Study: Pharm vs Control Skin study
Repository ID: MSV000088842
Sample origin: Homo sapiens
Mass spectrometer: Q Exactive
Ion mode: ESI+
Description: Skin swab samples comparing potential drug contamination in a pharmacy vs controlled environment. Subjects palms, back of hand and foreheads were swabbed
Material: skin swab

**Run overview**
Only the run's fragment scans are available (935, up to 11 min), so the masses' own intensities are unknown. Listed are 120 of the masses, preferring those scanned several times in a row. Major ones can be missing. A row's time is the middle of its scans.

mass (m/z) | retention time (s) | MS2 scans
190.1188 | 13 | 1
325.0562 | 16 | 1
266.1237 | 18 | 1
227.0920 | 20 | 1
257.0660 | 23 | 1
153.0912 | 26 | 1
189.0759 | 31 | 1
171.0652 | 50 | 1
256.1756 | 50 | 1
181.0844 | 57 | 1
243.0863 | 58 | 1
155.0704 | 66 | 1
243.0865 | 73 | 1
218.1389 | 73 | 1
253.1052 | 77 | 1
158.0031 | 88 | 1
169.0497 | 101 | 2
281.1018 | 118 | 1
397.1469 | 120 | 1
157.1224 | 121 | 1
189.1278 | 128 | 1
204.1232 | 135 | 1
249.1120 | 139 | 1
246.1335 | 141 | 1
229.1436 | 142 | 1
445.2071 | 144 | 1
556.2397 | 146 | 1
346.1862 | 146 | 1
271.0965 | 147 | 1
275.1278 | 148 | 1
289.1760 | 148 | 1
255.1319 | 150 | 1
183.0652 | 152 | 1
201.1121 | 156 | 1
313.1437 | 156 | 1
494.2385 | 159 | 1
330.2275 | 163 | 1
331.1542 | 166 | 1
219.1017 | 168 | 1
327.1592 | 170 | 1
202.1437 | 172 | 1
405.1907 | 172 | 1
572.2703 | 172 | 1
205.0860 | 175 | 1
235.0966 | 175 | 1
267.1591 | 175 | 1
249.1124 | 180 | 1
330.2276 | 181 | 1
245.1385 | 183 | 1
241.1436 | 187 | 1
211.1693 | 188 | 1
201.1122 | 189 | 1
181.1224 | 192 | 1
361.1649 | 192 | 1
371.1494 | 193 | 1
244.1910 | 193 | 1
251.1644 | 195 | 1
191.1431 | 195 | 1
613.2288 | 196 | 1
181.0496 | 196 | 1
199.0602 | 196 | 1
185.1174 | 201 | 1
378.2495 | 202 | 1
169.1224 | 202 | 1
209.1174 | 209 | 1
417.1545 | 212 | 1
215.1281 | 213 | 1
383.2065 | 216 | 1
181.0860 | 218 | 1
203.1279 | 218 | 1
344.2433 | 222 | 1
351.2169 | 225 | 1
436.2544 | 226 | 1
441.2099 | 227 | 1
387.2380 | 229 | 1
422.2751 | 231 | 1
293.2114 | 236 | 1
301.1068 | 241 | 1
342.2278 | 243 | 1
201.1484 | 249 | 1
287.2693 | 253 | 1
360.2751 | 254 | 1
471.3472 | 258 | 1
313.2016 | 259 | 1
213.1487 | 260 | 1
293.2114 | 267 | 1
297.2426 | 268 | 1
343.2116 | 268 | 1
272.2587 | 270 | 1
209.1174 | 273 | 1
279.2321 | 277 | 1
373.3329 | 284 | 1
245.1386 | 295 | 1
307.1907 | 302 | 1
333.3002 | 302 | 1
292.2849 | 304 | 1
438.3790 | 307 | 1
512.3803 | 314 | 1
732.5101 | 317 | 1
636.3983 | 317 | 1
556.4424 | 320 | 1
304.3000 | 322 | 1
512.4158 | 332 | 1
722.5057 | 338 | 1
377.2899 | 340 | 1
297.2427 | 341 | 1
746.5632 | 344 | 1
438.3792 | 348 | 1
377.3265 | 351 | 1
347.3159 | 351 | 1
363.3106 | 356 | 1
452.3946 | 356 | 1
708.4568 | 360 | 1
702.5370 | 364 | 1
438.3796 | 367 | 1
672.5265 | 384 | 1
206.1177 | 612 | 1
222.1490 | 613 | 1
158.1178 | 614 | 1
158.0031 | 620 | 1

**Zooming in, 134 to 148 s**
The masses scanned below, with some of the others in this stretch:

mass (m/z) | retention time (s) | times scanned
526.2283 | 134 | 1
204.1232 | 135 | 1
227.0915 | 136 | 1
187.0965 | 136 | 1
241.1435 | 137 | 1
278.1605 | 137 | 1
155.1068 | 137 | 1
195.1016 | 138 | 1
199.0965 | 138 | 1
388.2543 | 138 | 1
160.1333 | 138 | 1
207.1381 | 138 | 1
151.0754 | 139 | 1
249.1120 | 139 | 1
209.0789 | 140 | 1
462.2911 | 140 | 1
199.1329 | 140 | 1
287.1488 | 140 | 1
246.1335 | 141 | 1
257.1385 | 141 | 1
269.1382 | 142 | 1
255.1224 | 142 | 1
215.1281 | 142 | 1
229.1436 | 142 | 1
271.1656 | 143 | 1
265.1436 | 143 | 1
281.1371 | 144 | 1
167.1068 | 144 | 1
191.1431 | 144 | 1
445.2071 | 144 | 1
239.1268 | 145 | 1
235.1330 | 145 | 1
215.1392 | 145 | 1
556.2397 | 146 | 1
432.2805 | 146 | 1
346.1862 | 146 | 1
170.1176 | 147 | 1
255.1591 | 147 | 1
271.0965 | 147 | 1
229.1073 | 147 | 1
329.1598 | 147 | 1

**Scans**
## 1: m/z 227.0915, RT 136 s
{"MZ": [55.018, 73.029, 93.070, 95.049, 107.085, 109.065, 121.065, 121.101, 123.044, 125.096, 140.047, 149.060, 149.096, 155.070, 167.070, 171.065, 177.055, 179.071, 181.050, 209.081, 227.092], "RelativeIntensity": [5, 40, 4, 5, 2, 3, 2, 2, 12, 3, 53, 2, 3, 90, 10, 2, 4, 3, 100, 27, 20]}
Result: Ion C11H15O5+, likely [M+H]+ of C11H14O5; structure open. Estimated probability 0.98. Likely class: Organooxygen compounds.
Chance of each structure for C11H14O5 [M+H]+: COc1cc(C(=O)CCO)cc(OC)c1O, p=0.44; COc1cc(C(=O)CCO)cc(CO)c1O, p=0.03; other, p=0.53
Peaks: 55.018 C3H3O+; 73.029 C3H5O2+; 95.049 C6H7O+; 123.044 C7H7O2+; 140.047 C7H8O3+•; 155.070 C8H11O3+ (C3H4O2 lost); 167.070 C9H11O3+ (C2H4O2 lost); 177.055 C10H9O3+; 181.050 C9H9O4+ (C2H6O lost); 209.081 C11H13O4+ (H2O lost); 227.092 precursor

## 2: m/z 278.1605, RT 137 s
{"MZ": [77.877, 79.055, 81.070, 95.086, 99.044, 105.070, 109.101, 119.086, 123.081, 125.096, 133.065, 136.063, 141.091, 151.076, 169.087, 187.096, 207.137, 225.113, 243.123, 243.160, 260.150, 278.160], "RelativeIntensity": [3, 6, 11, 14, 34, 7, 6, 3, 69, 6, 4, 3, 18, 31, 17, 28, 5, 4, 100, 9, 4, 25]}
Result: Ion C12H24NO6+, likely [M+NH4]+ of C12H20O6; structure open. Estimated probability 0.94.
Peaks: 79.055 C6H7+; 81.070 C6H9+; 95.086 C7H11+; 99.044 C5H7O2+; 105.070 C8H9+; 109.101 C8H13+; 123.081 C8H11O+; 125.096 C8H13O+; 141.091 C8H13O2+; 151.076 C9H11O2+; 169.087 C9H13O3+; 187.096 C9H15O4+ (C3H9NO2 lost); 225.113 C12H17O4+ (2 H2O + NH3 lost); 243.123 C12H19O5+ (H2O + NH3 lost); 278.160 precursor

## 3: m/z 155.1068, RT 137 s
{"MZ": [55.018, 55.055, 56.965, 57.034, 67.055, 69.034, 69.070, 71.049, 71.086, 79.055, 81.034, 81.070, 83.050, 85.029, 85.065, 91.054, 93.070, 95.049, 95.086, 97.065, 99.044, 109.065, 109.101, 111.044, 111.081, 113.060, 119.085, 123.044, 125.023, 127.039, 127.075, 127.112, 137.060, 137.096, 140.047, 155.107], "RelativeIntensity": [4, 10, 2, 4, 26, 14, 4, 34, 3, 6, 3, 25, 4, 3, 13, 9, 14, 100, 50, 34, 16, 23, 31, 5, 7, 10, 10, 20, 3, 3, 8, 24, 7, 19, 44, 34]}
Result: Ion C9H15O2+, likely [M+H]+ of C9H14O2; structure open. Estimated probability 0.83.
Peaks: 55.055 C4H7+; 67.055 C5H7+ (C4H8O2 lost); 69.034 C4H5O+ (C5H10O lost); 71.049 C4H7O+ (C5H8O lost); 79.055 C6H7+ (C3H8O2 lost); 81.070 C6H9+ (C3H6O2 lost); 85.065 C5H9O+ (C4H6O lost); 91.054 C7H7+; 93.070 C7H9+ (C2H6O2 lost); 95.049 C6H7O+ (C3H8O lost); 95.086 C7H11+ (C2H4O2 lost); 97.065 C6H9O+ (C3H6O lost); 99.044 C5H7O2+ (C4H8 lost); 109.065 C7H9O+ (C2H6O lost); 109.101 C8H13+ (CH2O2 lost); 111.044 C6H7O2+ (C3H8 lost); 111.081 C7H11O+ (C2H4O lost); 113.060 C6H9O2+ (C3H6 lost); 119.085 C9H11+ (2 H2O lost); 127.075 C7H11O2+ (C2H4 lost); 127.112 C8H15O+ (CO lost); 137.096 C9H13O+ (H2O lost); 155.107 precursor

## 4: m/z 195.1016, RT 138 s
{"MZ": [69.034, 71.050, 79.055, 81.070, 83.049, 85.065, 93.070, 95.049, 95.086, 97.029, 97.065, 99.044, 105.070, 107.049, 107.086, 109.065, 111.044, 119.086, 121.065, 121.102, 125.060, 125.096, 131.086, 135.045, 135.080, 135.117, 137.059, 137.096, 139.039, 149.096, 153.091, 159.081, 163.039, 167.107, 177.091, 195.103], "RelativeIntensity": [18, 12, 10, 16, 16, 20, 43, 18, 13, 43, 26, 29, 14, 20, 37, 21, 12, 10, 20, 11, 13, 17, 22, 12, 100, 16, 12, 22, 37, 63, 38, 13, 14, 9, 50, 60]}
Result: Ion formula C11H15O3+; adduct and structure open. Estimated probability 1.00.
Peaks: 69.034 C4H5O+; 71.050 C4H7O+; 79.055 C6H7+; 81.070 C6H9+; 83.049 C5H7O+; 85.065 C5H9O+; 93.070 C7H9+; 95.049 C6H7O+; 95.086 C7H11+; 97.029 C5H5O2+ (C6H10O lost); 97.065 C6H9O+ (C5H6O2 lost); 99.044 C5H7O2+ (C6H8O lost); 105.070 C8H9+ (C3H6O3 lost); 107.049 C7H7O+ (C4H8O2 lost); 107.086 C8H11+ (C3H4O3 lost); 109.065 C7H9O+ (C4H6O2 lost); 111.044 C6H7O2+ (C5H8O lost); 119.086 C9H11+ (C2H4O3 lost); 121.065 C8H9O+ (C3H6O2 lost); 121.102 C9H13+ (C2H2O3 lost); 125.060 C7H9O2+ (C4H6O lost); 125.096 C8H13O+ (C3H2O2 lost); 131.086 C10H11+ (CH2O2 + H2O lost); 135.045 C8H7O2+ (C3H8O lost); 135.080 C9H11O+ (C2H4O2 lost); 137.059 C8H9O2+ (C3H6O lost); 137.096 C9H13O+ (C2H2O2 lost); 139.039 C7H7O3+ (C4H8 lost); 149.096 C10H13O+ (CH2O2 lost); 153.091 C9H13O2+ (C2H2O lost); 159.081 C11H11O+ (2 H2O lost); 167.107 C10H15O2+ (CO lost); 177.091 C11H13O2+ (H2O lost); 195.103 precursor

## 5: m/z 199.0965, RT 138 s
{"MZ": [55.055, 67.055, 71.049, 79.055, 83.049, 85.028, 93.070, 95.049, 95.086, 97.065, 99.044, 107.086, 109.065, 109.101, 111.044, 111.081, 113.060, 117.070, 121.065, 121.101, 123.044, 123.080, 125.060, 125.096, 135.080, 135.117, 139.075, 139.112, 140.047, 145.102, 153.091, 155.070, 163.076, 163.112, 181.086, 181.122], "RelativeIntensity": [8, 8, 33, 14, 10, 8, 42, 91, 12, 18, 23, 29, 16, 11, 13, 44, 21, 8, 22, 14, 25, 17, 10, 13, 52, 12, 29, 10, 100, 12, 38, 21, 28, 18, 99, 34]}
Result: Ion C10H15O4+, likely [M+H]+ of C10H14O4; structure open. Estimated probability 0.83.
Peaks: 55.055 C4H7+; 67.055 C5H7+; 71.049 C4H7O+; 79.055 C6H7+; 83.049 C5H7O+; 85.028 C4H5O2+; 93.070 C7H9+; 95.049 C6H7O+; 95.086 C7H11+; 97.065 C6H9O+; 99.044 C5H7O2+; 107.086 C8H11+ (C2H4O4 lost); 109.065 C7H9O+ (C3H6O3 lost); 109.101 C8H13+ (C2H2O4 lost); 111.044 C6H7O2+ (C4H8O2 lost); 111.081 C7H11O+ (C3H4O3 lost); 113.060 C6H9O2+ (C4H6O2 lost); 117.070 C9H9+; 121.065 C8H9O+ (C2H6O3 lost); 121.101 C9H13+ (CH2O4 lost); 123.044 C7H7O2+ (C3H8O2 lost); 123.080 C8H11O+ (C2H4O3 lost); 125.060 C7H9O2+ (C3H6O2 lost); 125.096 C8H13O+ (C2H2O3 lost); 135.080 C9H11O+ (CH2O2 + H2O lost); 139.075 C8H11O2+ (C2H4O2 lost); 140.047 C7H8O3+•; 153.091 C9H13O2+ (CH2O2 lost); 155.070 C8H11O3+ (C2H4O lost); 163.076 C10H11O2+ (2 H2O lost); 181.086 C10H13O3+ (H2O lost)

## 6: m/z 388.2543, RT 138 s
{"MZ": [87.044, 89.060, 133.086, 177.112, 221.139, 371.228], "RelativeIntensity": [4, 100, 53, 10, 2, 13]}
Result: C16H34O9, seen as [M+NH4]+; assigned to Octaethylene glycol, OCCOCCOCCOCCOCCOCCOCCOCCO. Estimated probability 0.90. Likely class: Organooxygen compounds.
Chance of each structure for C16H34O9 [M+NH4]+: Octaethylene glycol, OCCOCCOCCOCCOCCOCCOCCOCCO, p=0.90; other, p=0.10
Peaks: 89.060 C4H9O2+ (piece *CCOCCO); 133.086 C6H13O3+ (piece *CCOCCOCCO); 177.112 C8H17O4+ (piece *CCOCCOCCOCCO); 371.228 C16H35O9+ (NH3 lost)

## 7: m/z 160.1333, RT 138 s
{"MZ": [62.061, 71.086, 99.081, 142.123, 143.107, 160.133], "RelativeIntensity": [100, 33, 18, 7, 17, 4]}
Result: Ion formula C8H18NO2+; adduct and structure open. Estimated probability 1.00. Likely class: Organonitrogen compounds.
Peaks: 62.061 C2H8NO+ (C6H10O lost); 71.086 C5H11+ (C3H7NO2 lost); 99.081 C6H11O+ (C2H7NO lost); 142.123 C8H16NO+ (H2O lost); 143.107 C8H15O2+ (NH3 lost); 160.133 precursor

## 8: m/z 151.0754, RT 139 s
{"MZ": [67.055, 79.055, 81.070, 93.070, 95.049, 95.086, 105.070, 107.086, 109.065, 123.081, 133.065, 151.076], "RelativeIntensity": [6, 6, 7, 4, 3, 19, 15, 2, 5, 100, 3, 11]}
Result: Ion formula C9H11O2+; adduct and structure open. Estimated probability 1.00.
Peaks: 67.055 C5H7+ (C4H4O2 lost); 79.055 C6H7+ (C3H4O2 lost); 81.070 C6H9+ (C3H2O2 lost); 93.070 C7H9+ (C2H2O2 lost); 95.086 C7H11+ (C2O2 lost); 105.070 C8H9+ (CH2O2 lost); 109.065 C7H9O+ (C2H2O lost); 123.081 C8H11O+ (CO lost); 151.076 precursor

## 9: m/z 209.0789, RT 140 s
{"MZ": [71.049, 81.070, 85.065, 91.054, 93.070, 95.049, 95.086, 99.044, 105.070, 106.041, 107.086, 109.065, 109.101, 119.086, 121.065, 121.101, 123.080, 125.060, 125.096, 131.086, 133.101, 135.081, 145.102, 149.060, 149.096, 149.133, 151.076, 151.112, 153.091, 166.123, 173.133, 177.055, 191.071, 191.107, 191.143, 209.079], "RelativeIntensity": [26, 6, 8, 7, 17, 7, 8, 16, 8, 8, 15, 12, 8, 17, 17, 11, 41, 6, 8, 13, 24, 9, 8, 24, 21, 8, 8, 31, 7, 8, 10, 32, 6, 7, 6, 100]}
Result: Ion C9H14NaO4+, likely [M+Na]+ of C9H14O4; structure open. This ion alone may not settle the call. Estimated probability 0.72.
Peaks: 71.049 C4H7O+; 81.070 C6H9+; 85.065 C5H9O+; 91.054 C7H7+; 93.070 C7H9+; 95.049 C6H7O+; 95.086 C7H11+; 99.044 C5H7O2+; 105.070 C8H9+; 106.041 C7H6O+•; 107.086 C8H11+; 109.065 C7H9O+; 121.065 C8H9O+; 123.080 C8H11O+ (CH3NaO3 lost); 125.060 C7H9O2+ (C2H5NaO2 lost); 125.096 C8H13O+ (CHNaO3 lost); 135.081 C9H11O+; 149.060 C9H9O2+; 151.076 C9H11O2+; 209.079 precursor

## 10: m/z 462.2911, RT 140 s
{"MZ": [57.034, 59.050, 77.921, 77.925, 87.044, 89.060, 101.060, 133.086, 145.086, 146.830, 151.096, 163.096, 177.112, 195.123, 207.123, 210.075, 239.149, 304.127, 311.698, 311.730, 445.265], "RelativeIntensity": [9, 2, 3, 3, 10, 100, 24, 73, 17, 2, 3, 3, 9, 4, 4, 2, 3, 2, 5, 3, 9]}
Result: Ion C19H44NO11+, likely [M+NH4]+ of C19H40O11; structure open. Estimated probability 0.98. Likely class: Glycerolipids.
Chance of each structure for C19H40O11 [M+NH4]+: OCCOCCOCCOCCOCC(O)COCCOCCOCCOCCO (in silico), p=0.06; OCCOCCOCCOCCOCCOCC(O)COCCOCCOCCO (in silico), p=0.05; other, p=0.89
Peaks: 57.034 C3H5O+; 87.044 C4H7O2+; 89.060 C4H9O2+; 101.060 C5H9O2+; 133.086 C6H13O3+; 145.086 C7H13O3+; 177.112 C8H17O4+; 195.123 C8H19O5+; 445.265 C19H41O11+ (NH3 lost)

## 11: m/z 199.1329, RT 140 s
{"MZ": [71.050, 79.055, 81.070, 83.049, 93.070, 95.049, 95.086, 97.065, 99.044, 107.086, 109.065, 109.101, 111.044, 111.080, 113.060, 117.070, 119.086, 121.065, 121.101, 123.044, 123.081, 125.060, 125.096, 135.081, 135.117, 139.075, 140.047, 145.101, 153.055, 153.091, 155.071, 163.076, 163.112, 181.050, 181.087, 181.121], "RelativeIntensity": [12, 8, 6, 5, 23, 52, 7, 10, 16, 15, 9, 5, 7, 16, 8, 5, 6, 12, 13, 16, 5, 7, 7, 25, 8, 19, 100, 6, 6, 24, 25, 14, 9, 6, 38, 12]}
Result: Ion C11H19O3+, likely [M+H]+ of C11H18O3; structure open. Estimated probability 0.84.
Peaks: 71.050 C4H7O+; 79.055 C6H7+; 81.070 C6H9+; 83.049 C5H7O+; 93.070 C7H9+; 95.049 C6H7O+; 95.086 C7H11+; 97.065 C6H9O+; 99.044 C5H7O2+; 107.086 C8H11+ (C3H8O3 lost); 109.065 C7H9O+ (C4H10O2 lost); 109.101 C8H13+ (C3H6O3 lost); 111.044 C6H7O2+ (C5H12O lost); 111.080 C7H11O+ (C4H8O2 lost); 113.060 C6H9O2+ (C5H10O lost); 117.070 C9H9+; 119.086 C9H11+; 121.065 C8H9O+; 121.101 C9H13+ (C2H6O3 lost); 123.081 C8H11O+ (C3H8O2 lost); 125.060 C7H9O2+ (C4H10O lost); 125.096 C8H13O+ (C3H6O2 lost); 135.081 C9H11O+; 135.117 C10H15+ (CH2O2 + H2O lost); 139.075 C8H11O2+ (C3H8O lost); 145.101 C11H13+ (3 H2O lost); 153.091 C9H13O2+ (C2H6O lost); 155.071 C8H11O3+ (C3H8 lost); 163.112 C11H15O+ (2 H2O lost)

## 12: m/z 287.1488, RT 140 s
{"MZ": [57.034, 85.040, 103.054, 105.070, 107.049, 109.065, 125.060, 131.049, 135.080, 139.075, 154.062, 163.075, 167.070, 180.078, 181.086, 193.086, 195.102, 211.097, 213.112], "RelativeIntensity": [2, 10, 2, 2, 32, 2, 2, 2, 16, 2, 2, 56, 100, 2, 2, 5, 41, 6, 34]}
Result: [M+H]+ of C14H22O6; best candidate, uncertain: COc1cc(CCCO)cc(OC)c1OC(CO)CO. Estimated probability 0.67. Likely class: Benzene and substituted derivatives.
Chance of each structure for C14H22O6 [M+H]+: COc1cc(CCCO)cc(OC)c1OC(CO)CO, p=0.67; other, p=0.33
Peaks: 107.049 C7H7O+; 135.080 C9H11O+; 167.070 C9H11O3+; 193.086 C11H13O3+; 195.102 C11H15O3+ (C3H8O3 lost); 211.097 C11H15O4+ (C3H8O2 lost); 213.112 C11H17O4+ (C3H6O2 lost)

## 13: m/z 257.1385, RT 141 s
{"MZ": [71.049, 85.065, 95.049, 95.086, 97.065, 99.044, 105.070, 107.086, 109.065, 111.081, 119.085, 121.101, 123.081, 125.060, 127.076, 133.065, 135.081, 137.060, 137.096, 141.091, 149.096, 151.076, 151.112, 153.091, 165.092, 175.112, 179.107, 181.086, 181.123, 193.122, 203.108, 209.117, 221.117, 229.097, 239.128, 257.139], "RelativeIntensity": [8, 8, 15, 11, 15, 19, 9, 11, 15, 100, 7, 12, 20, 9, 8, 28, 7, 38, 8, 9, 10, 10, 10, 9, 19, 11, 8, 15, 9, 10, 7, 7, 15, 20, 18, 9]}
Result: Ion formula C13H21O5+; adduct and structure open. Estimated probability 0.99.
Peaks: 71.049 C4H7O+; 85.065 C5H9O+; 95.049 C6H7O+; 95.086 C7H11+; 97.065 C6H9O+; 99.044 C5H7O2+; 105.070 C8H9+; 107.086 C8H11+; 109.065 C7H9O+; 111.081 C7H11O+; 119.085 C9H11+; 121.101 C9H13+; 123.081 C8H11O+; 125.060 C7H9O2+; 127.076 C7H11O2+; 133.065 C9H9O+; 135.081 C9H11O+; 137.060 C8H9O2+; 137.096 C9H13O+; 141.091 C8H13O2+; 149.096 C10H13O+; 151.076 C9H11O2+; 151.112 C10H15O+; 153.091 C9H13O2+; 165.092 C10H13O2+ (C3H8O3 lost); 175.112 C12H15O+; 179.107 C11H15O2+ (C2H6O3 lost); 181.086 C10H13O3+ (C3H8O2 lost); 181.123 C11H17O2+ (C2H4O3 lost); 193.122 C12H17O2+ (CH2O2 + H2O lost); 209.117 C12H17O3+ (CH4O2 lost); 221.117 C13H17O3+ (2 H2O lost); 239.128 C13H19O4+ (H2O lost); 257.139 precursor

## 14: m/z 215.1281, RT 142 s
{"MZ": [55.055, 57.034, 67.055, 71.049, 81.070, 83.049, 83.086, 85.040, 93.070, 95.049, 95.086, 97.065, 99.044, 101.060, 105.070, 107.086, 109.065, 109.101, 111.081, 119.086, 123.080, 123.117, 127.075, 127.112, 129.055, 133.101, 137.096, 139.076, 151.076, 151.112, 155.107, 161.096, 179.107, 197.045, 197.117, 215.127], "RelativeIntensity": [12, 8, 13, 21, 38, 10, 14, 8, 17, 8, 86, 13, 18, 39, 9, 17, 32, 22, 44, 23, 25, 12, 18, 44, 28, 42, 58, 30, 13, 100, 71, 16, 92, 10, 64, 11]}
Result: Ion formula C11H19O4+; adduct and structure open. Estimated probability 1.00.
Peaks: 55.055 C4H7+; 57.034 C3H5O+; 67.055 C5H7+; 71.049 C4H7O+; 81.070 C6H9+; 83.049 C5H7O+; 83.086 C6H11+; 93.070 C7H9+; 95.049 C6H7O+; 95.086 C7H11+; 97.065 C6H9O+; 99.044 C5H7O2+; 101.060 C5H9O2+; 105.070 C8H9+; 107.086 C8H11+; 109.065 C7H9O+; 109.101 C8H13+; 111.081 C7H11O+; 119.086 C9H11+; 123.080 C8H11O+ (C3H8O3 lost); 123.117 C9H15+ (C2H4O4 lost); 127.075 C7H11O2+ (C4H8O2 lost); 127.112 C8H15O+ (C3H4O3 lost); 129.055 C6H9O3+ (C5H10O lost); 133.101 C10H13+; 137.096 C9H13O+ (C2H6O3 lost); 139.076 C8H11O2+ (C3H8O2 lost); 151.076 C9H11O2+; 151.112 C10H15O+ (CH2O2 + H2O lost); 155.107 C9H15O2+ (C2H4O2 lost); 161.096 C11H13O+ (3 H2O lost); 179.107 C11H15O2+ (2 H2O lost); 197.117 C11H17O3+ (H2O lost); 215.127 precursor

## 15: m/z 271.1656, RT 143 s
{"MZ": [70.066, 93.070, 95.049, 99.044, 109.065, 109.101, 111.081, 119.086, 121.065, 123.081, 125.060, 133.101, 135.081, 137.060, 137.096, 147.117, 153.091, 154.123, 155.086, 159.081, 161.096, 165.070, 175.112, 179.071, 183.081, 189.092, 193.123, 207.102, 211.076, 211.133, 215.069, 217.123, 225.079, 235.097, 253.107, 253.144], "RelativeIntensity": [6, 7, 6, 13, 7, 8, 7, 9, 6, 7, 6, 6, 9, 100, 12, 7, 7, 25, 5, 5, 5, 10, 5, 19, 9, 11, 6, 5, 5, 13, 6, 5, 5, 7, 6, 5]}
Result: Ion formula C13H23N2O4+; adduct and structure open. This ion alone may not settle the call. Estimated probability 0.96.
Peaks: 70.066 C4H8N+; 93.070 C7H9+; 95.049 C6H7O+; 99.044 C5H7O2+; 109.065 C7H9O+; 109.101 C8H13+; 111.081 C7H11O+; 119.086 C9H11+; 121.065 C8H9O+; 123.081 C8H11O+; 125.060 C7H9O2+; 133.101 C10H13+; 135.081 C9H11O+; 137.060 C8H9O2+; 137.096 C9H13O+; 147.117 C11H15+; 153.091 C9H13O2+; 154.123 C9H16NO+; 155.086 C12H11+; 159.081 C11H11O+; 161.096 C11H13O+; 175.112 C12H15O+; 179.071 C10H11O3+; 189.092 C12H13O2+; 193.123 C12H17O2+ (CH6N2O2 lost); 207.102 C12H15O3+; 211.133 C12H19O3+ (CH4N2O lost)

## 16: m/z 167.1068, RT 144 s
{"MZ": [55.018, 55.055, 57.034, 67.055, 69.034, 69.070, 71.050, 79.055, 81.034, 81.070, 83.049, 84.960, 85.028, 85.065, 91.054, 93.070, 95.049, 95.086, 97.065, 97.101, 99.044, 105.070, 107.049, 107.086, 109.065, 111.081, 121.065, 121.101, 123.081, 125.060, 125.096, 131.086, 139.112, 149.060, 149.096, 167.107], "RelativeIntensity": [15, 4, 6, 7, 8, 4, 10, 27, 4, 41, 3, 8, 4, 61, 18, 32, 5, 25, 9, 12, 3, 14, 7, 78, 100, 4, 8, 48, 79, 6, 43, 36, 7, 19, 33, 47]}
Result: Ion formula C10H15O2+; adduct and structure open. Estimated probability 1.00.
Peaks: 55.018 C3H3O+; 57.034 C3H5O+; 67.055 C5H7+; 69.034 C4H5O+ (C6H10O lost); 69.070 C5H9+ (C5H6O2 lost); 71.050 C4H7O+ (C6H8O lost); 79.055 C6H7+ (C4H8O2 lost); 81.070 C6H9+ (C4H6O2 lost); 85.065 C5H9O+ (C5H6O lost); 91.054 C7H7+ (C3H8O2 lost); 93.070 C7H9+ (C3H6O2 lost); 95.049 C6H7O+ (C4H8O lost); 95.086 C7H11+ (C3H4O2 lost); 97.065 C6H9O+ (C4H6O lost); 97.101 C7H13+ (C3H2O2 lost); 105.070 C8H9+ (C2H6O2 lost); 107.049 C7H7O+ (C3H8O lost); 107.086 C8H11+ (C2H4O2 lost); 109.065 C7H9O+ (C3H6O lost); 121.065 C8H9O+ (C2H6O lost); 121.101 C9H13+ (CH2O2 lost); 123.081 C8H11O+ (C2H4O lost); 125.060 C7H9O2+ (C3H6 lost); 125.096 C8H13O+ (C2H2O lost); 131.086 C10H11+ (2 H2O lost); 139.112 C9H15O+ (CO lost); 149.096 C10H13O+ (H2O lost); 167.107 precursor

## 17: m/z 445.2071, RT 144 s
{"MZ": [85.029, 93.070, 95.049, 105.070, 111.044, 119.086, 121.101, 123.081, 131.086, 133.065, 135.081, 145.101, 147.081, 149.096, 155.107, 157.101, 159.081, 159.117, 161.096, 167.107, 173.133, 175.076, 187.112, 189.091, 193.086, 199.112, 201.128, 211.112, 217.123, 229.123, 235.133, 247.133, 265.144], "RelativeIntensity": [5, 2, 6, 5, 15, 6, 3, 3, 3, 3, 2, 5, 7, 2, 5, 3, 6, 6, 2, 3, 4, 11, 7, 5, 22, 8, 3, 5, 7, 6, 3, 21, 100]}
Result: [M+H]+ of C21H32O10; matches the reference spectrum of CC(C=CC1(O)C2(C)COC1(C)CC(OC1OC(CO)C(O)C(O)C1O)C2)=CC(=O)O. Stereochemistry is not determined. Belongs to Lipids and lipid-like molecules > Prenol lipids.
Peaks: 85.029 C4H5O2+; 93.070 C7H9+; 95.049 C6H7O+; 105.070 C8H9+; 111.044 C6H7O2+; 119.086 C9H11+; 123.081 C8H11O+; 131.086 C10H11+; 133.065 C9H9O+; 135.081 C9H11O+; 145.101 C11H13+; 147.081 C10H11O+; 149.096 C10H13O+; 157.101 C12H13+; 159.081 C11H11O+; 159.117 C12H15+; 161.096 C11H13O+; 173.133 C13H17+; 175.076 C11H11O2+; 187.112 C13H15O+; 189.091 C12H13O2+; 193.086 C11H13O3+; 199.112 C14H15O+; 201.128 C14H17O+; 211.112 C15H15O+; 217.123 C14H17O2+; 229.123 C15H17O2+; 247.133 C15H19O3+; 265.144 C15H21O4+

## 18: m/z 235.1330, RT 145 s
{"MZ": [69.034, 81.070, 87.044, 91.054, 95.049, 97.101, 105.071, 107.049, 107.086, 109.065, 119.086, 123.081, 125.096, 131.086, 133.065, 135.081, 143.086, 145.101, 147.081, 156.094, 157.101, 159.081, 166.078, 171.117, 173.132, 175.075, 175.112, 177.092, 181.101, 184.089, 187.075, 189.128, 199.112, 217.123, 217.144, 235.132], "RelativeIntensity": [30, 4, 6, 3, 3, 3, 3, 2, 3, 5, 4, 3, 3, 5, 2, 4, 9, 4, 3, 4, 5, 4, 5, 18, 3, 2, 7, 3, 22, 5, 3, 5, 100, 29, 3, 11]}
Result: Ion C14H19O3+, likely [M+H]+ of C14H18O3; structure open. Estimated probability 0.92.
Peaks: 69.034 C4H5O+; 87.044 C4H7O2+; 109.065 C7H9O+; 131.086 C10H11+; 143.086 C11H11+ (C3H8O3 lost); 145.101 C11H13+ (C3H6O3 lost); 157.101 C12H13+ (C2H6O3 lost); 159.081 C11H11O+ (C3H8O2 lost); 171.117 C13H15+ (CH2O2 + H2O lost); 175.112 C12H15O+ (C2H4O2 lost); 181.101 C14H13+ (3 H2O lost); 189.128 C13H17O+ (CH2O2 lost); 199.112 C14H15O+ (2 H2O lost); 217.123 C14H17O2+ (H2O lost); 235.132 precursor

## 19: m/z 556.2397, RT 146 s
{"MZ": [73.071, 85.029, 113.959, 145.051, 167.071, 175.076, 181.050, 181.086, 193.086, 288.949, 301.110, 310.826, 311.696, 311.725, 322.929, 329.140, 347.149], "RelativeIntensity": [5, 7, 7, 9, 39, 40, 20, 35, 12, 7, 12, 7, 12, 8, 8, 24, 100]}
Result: Ion C26H38NO12+, likely [M+NH4]+ of C26H34O12; structure open. Estimated probability 0.94. Likely class: 2-arylbenzofuran flavonoids.
Peaks: 85.029 C4H5O2+; 145.051 C6H9O4+; 167.071 C9H11O3+; 175.076 C11H11O2+; 181.050 C9H9O4+; 181.086 C10H13O3+; 193.086 C11H13O3+; 301.110 C20H15NO2+•; 347.149 C19H23O6+

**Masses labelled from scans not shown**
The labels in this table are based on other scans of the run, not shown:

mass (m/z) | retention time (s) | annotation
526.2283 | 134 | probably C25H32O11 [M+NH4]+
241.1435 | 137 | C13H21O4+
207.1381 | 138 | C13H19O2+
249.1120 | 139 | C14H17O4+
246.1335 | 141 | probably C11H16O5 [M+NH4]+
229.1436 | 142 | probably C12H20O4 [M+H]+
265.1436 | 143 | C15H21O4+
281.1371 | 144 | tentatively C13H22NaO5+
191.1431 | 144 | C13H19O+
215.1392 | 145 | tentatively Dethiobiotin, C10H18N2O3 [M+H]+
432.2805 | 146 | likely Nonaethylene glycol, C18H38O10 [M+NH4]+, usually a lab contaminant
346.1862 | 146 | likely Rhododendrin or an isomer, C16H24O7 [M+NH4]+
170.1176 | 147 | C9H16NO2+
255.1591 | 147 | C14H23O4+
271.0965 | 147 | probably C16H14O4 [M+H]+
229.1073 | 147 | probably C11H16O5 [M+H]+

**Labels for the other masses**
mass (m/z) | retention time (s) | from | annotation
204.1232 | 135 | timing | probably [M+NH4]+ of the molecule that gives 209.0789 (C9H14O4)
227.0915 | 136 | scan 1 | probably C11H14O5 [M+H]+
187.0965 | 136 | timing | probably [M+H]+ of the molecule that gives 209.0789 (C9H14O4)
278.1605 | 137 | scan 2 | probably C12H20O6 [M+NH4]+
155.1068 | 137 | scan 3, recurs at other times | probably C9H14O2 [M+H]+ (perhaps background, or a peak's tail)
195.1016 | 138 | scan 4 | C11H15O3+
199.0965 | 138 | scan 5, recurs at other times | probably C10H14O4 [M+H]+ (perhaps background, or a peak's tail)
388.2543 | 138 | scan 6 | Octaethylene glycol, C16H34O9 [M+NH4]+, usually a lab contaminant
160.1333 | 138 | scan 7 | C8H18NO2+
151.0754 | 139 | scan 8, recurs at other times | C9H11O2+ (perhaps background, or a peak's tail)
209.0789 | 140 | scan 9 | probably C9H14O4 [M+Na]+
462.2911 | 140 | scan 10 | probably C19H40O11 [M+NH4]+
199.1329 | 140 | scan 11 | probably C11H18O3 [M+H]+
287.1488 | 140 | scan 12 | tentatively COc1cc(CCCO)cc(OC)c1OC(CO)CO, C14H22O6 [M+H]+
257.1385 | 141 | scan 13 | C13H21O5+
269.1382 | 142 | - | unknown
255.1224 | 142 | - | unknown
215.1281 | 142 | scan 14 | C11H19O4+
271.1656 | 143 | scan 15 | probably C13H23N2O4+
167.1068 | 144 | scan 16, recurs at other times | C10H15O2+ (perhaps background, or a peak's tail)
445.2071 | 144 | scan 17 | putatively CC(C=CC1(O)C2(C)COC1(C)CC(OC1OC(CO)C(O)C(O)C1O)C2)=CC(=O)O or an isomer, C21H32O10 [M+H]+
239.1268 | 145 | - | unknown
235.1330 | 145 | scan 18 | probably C14H18O3 [M+H]+
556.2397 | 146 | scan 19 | probably C26H34O12 [M+NH4]+
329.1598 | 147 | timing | probably [M+H]+ of the molecule that gives 346.1862 (likely Rhododendrin or an isomer)

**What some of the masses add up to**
- At 140 s, 3 masses probably come from one molecule, C9H14O4: 209.0789 [M+Na]+, 187.0965 [M+H]+ and 204.1232 [M+NH4]+.
- At 146 s, 2 masses probably come from one molecule, likely Rhododendrin or an isomer (C16H24O7): 346.1862 [M+NH4]+ and 329.1598 [M+H]+.